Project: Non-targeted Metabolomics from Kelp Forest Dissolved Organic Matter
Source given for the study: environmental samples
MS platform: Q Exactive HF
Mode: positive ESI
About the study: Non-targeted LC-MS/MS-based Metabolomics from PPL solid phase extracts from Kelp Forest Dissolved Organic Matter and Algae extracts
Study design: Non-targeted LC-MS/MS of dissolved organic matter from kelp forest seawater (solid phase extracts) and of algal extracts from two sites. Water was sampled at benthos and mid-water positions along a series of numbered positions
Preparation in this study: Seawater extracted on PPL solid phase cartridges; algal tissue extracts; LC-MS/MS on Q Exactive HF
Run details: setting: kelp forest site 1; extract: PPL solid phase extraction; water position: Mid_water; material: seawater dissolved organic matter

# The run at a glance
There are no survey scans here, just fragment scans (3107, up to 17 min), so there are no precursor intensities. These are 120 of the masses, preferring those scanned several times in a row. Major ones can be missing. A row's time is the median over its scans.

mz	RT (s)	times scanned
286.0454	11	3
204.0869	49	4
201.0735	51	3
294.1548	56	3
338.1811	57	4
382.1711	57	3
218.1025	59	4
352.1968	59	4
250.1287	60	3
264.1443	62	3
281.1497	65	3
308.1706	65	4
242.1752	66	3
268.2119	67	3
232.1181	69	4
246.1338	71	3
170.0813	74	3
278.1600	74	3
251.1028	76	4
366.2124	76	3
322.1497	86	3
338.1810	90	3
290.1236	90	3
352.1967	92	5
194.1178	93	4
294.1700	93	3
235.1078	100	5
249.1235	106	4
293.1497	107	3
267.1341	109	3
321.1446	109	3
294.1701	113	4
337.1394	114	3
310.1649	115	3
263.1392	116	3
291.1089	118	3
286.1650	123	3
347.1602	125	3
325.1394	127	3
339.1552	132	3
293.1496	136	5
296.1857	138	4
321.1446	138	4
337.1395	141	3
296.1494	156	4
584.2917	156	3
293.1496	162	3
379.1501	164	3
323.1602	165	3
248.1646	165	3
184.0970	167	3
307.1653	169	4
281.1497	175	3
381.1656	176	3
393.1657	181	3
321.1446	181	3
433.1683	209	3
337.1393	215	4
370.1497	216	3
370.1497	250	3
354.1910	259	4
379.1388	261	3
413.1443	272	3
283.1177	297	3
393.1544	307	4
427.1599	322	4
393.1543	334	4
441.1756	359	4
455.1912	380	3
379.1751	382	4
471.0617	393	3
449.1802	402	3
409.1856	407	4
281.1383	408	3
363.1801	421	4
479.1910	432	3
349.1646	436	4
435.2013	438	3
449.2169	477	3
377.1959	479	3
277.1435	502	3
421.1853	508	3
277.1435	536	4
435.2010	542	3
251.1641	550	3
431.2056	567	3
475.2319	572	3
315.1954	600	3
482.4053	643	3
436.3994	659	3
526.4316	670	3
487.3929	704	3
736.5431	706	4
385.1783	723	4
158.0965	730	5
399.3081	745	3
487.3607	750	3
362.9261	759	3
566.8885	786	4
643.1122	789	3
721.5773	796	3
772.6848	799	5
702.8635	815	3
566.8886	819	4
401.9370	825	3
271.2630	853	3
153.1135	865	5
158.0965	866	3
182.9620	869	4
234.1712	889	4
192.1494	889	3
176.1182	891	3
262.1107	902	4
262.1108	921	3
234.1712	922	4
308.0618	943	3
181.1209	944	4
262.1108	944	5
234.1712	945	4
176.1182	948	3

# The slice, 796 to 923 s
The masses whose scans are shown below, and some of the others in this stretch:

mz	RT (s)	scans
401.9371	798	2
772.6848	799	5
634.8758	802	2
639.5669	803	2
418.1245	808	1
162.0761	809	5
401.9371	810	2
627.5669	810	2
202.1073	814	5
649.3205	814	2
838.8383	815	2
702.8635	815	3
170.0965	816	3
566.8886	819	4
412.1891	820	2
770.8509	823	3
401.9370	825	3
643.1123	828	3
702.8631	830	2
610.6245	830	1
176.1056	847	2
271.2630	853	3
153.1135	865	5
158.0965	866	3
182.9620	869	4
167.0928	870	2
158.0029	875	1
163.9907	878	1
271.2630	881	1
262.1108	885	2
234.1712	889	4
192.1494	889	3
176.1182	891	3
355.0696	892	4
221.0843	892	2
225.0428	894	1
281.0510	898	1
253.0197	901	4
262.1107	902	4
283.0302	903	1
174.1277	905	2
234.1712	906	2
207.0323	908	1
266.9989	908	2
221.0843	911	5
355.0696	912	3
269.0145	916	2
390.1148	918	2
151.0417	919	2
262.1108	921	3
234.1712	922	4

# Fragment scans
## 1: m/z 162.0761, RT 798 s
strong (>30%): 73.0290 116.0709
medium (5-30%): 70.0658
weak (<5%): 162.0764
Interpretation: Ion formula C6H12NO4+; adduct and structure open.
Peak assignments: 70.0658 = C4H8N+ (loss of C2H4O4); 73.0290 = C3H5O2+ (loss of C3H7NO2); 116.0709 = C5H10NO2+ (loss of CH2O2); 162.0764 = C6H12NO4+ (precursor)

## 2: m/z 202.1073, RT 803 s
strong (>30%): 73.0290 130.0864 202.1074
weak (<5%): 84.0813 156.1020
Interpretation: Ion formula C9H16NO4+; adduct and structure open. Class: Carboxylic acids and derivatives.
Peak assignments: 73.0290 = C3H5O2+; 130.0864 = C6H12NO2+ (loss of C3H4O2); 202.1074 = C9H16NO4+ (precursor)

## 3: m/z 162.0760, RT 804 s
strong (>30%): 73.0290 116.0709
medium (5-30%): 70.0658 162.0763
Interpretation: Ion formula C6H12NO4+; adduct and structure open.
Peak assignments: 70.0658 = C4H8N+ (loss of C2H4O4); 73.0290 = C3H5O2+ (loss of C3H7NO2); 116.0709 = C5H10NO2+ (loss of CH2O2); 162.0763 = C6H12NO4+ (precursor)

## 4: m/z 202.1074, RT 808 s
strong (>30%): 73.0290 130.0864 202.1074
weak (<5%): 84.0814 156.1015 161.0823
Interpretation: Ion formula C9H16NO4+; adduct and structure open. Class: Carboxylic acids and derivatives.
Peak assignments: 73.0290 = C3H5O2+; 130.0864 = C6H12NO2+ (loss of C3H4O2); 202.1074 = C9H16NO4+ (precursor)

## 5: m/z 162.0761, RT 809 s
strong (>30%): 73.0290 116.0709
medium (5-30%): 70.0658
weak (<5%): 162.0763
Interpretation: Ion formula C6H12NO4+; adduct and structure open.
Peak assignments: 70.0658 = C4H8N+ (loss of C2H4O4); 73.0290 = C3H5O2+ (loss of C3H7NO2); 116.0709 = C5H10NO2+ (loss of CH2O2); 162.0763 = C6H12NO4+ (precursor)

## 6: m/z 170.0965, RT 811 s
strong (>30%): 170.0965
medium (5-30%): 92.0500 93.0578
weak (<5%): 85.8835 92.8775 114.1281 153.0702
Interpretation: Ion formula C12H12N+; adduct and structure open. Class: Benzene and substituted derivatives.
Peak assignments: 92.0500 = C6H6N+ (loss of C6H6); 93.0578 = C6H7N+•; 153.0702 = C12H9+ (loss of NH3); 170.0965 = C12H12N+ (precursor)

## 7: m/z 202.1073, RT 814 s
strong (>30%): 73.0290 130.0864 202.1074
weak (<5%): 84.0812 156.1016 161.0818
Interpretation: Ion formula C9H16NO4+; adduct and structure open.
Peak assignments: 73.0290 = C3H5O2+; 130.0864 = C6H12NO2+ (loss of C3H4O2); 202.1074 = C9H16NO4+ (precursor)

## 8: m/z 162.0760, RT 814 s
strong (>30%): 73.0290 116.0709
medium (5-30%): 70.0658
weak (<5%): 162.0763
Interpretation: Ion formula C6H12NO4+; adduct and structure open.
Peak assignments: 70.0658 = C4H8N+ (loss of C2H4O4); 73.0290 = C3H5O2+ (loss of C3H7NO2); 116.0709 = C5H10NO2+ (loss of CH2O2); 162.0763 = C6H12NO4+ (precursor)

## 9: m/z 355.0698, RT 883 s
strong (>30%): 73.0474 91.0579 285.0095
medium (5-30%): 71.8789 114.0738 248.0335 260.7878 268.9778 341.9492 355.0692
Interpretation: Likely siloxane background ion.

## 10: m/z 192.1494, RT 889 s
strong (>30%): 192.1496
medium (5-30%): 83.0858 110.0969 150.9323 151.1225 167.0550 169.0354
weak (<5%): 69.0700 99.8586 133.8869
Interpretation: Tentative composition C11H18N3+.
Peak assignments: 69.0700 = C5H9+; 83.0858 = C6H11+; 110.0969 = C7H12N+ (loss of C4H6N2); 151.1225 = C9H15N2+ (loss of C2H3N); 192.1496 = C11H18N3+ (precursor)
Possible structures for C11H17N3 [M+H]+ (probability): 2-cyclohexyl-4,6-dimethyl-1,3,5-triazine, Cc1nc(C)nc(C2CCCCC2)n1: 14%; something else: 86%

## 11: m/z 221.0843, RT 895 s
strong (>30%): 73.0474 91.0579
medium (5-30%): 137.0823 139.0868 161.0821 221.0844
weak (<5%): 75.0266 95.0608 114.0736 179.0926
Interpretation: Likely metal adduct ion.

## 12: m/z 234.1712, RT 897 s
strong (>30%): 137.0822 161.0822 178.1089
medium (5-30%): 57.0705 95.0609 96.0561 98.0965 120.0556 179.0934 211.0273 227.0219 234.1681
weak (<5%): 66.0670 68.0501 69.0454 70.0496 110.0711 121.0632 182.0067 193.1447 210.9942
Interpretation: C12H20N5+; most likely C12H19N5 as [M+H]+. No structure assigned.
Peak assignments: 57.0705 = C4H9+; 68.0501 = C4H6N+; 95.0609 = C5H7N2+; 96.0561 = C4H6N3+; 98.0965 = C6H12N+; 120.0556 = C6H6N3+; 137.0822 = C6H9N4+ (loss of C6H11N); 161.0822 = C8H9N4+ (loss of C4H11N); 178.1089 = C8H12N5+ (loss of C4H8); 193.1447 = C10H17N4+ (loss of C2H3N)

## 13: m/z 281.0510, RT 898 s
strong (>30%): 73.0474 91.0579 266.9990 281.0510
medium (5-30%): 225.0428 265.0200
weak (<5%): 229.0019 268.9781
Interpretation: Likely siloxane background ion.

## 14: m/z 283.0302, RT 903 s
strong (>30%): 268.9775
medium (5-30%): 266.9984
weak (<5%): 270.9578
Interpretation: Likely inorganic or metal-containing ion.

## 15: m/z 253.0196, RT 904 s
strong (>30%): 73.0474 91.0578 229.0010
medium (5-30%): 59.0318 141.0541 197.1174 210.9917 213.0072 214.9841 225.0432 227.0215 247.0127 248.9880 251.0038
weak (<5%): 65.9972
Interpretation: Reads as iron adduct ion (FeC7H17O4S+).

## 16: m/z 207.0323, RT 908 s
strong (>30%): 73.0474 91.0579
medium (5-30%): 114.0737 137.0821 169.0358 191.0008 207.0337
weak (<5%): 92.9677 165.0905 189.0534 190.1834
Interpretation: Likely metal adduct ion.

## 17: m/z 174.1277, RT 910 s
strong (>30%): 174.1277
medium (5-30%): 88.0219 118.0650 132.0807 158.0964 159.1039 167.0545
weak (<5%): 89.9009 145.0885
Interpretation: [M+H]+ of C12H15N; best candidate, uncertain: 2,2,4-Trimethyl-1,2-dihydroquinoline, CC1=CC(C)(C)Nc2ccccc21.
Peak assignments: 118.0650 = C8H8N+ (loss of C4H8); 132.0807 = C9H10N+ (loss of C3H6); 145.0885 = C10H11N+•; 158.0964 = C11H12N+ (loss of CH4); 159.1039 = C11H13N+•; 174.1277 = C12H16N+ (precursor)
Possible structures for C12H15N [M+H]+ (probability): 2,2,4-Trimethyl-1,2-dihydroquinoline, CC1=CC(C)(C)Nc2ccccc21: 62%; something else: 38%

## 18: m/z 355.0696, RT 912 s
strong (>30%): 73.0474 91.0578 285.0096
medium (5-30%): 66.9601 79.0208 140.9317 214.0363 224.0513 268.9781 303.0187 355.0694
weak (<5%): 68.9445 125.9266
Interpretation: Likely siloxane background ion.

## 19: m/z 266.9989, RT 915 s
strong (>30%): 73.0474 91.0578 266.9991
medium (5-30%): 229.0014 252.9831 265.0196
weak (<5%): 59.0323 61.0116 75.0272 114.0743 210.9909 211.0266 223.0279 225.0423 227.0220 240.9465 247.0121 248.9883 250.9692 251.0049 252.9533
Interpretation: Likely metal adduct ion.

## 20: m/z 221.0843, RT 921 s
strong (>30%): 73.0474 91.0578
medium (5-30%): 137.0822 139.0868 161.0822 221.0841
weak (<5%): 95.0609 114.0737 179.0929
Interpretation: Likely metal adduct ion.

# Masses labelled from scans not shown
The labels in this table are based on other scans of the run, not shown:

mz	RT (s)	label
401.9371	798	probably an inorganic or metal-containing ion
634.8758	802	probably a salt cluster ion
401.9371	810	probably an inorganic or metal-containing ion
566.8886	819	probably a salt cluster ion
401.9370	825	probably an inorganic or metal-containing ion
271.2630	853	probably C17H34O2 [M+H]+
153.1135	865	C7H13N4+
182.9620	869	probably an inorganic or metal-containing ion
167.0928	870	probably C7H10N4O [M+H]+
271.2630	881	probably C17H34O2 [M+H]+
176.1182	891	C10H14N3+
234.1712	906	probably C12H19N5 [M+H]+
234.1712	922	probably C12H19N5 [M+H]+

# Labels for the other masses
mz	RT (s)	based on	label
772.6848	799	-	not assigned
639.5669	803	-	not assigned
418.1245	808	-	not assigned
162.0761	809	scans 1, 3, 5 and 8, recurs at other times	C6H12NO4+ (perhaps background, or a peak's tail)
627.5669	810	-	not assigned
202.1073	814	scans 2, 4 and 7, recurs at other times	C9H16NO4+ (perhaps background, or a peak's tail)
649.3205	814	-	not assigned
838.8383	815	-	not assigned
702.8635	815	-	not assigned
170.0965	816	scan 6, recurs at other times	C12H12N+ (perhaps background, or a peak's tail)
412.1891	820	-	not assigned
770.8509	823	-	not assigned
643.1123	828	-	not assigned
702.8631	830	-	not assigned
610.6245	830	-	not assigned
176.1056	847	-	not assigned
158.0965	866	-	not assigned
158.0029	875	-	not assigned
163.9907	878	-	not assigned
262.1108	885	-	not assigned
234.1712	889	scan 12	probably C12H19N5 [M+H]+
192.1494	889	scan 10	tentatively C11H18N3+
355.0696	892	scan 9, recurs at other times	probably a siloxane background ion (perhaps background, or a peak's tail)
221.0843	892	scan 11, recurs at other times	probably a metal adduct ion (perhaps background, or a peak's tail)
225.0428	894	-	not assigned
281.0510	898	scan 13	probably a siloxane background ion
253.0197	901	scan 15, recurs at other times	probably an iron adduct ion (perhaps background, or a peak's tail)
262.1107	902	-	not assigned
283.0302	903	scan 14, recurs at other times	probably an inorganic or metal-containing ion (perhaps background, or a peak's tail)
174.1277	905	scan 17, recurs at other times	tentatively 2,2,4-Trimethyl-1,2-dihydroquinoline, C12H15N [M+H]+, usually a lab contaminant (perhaps background, or a peak's tail)
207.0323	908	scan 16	probably a metal adduct ion
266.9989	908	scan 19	probably a metal adduct ion
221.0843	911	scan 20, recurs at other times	probably a metal adduct ion (perhaps background, or a peak's tail)
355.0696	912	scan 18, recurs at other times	probably a siloxane background ion (perhaps background, or a peak's tail)
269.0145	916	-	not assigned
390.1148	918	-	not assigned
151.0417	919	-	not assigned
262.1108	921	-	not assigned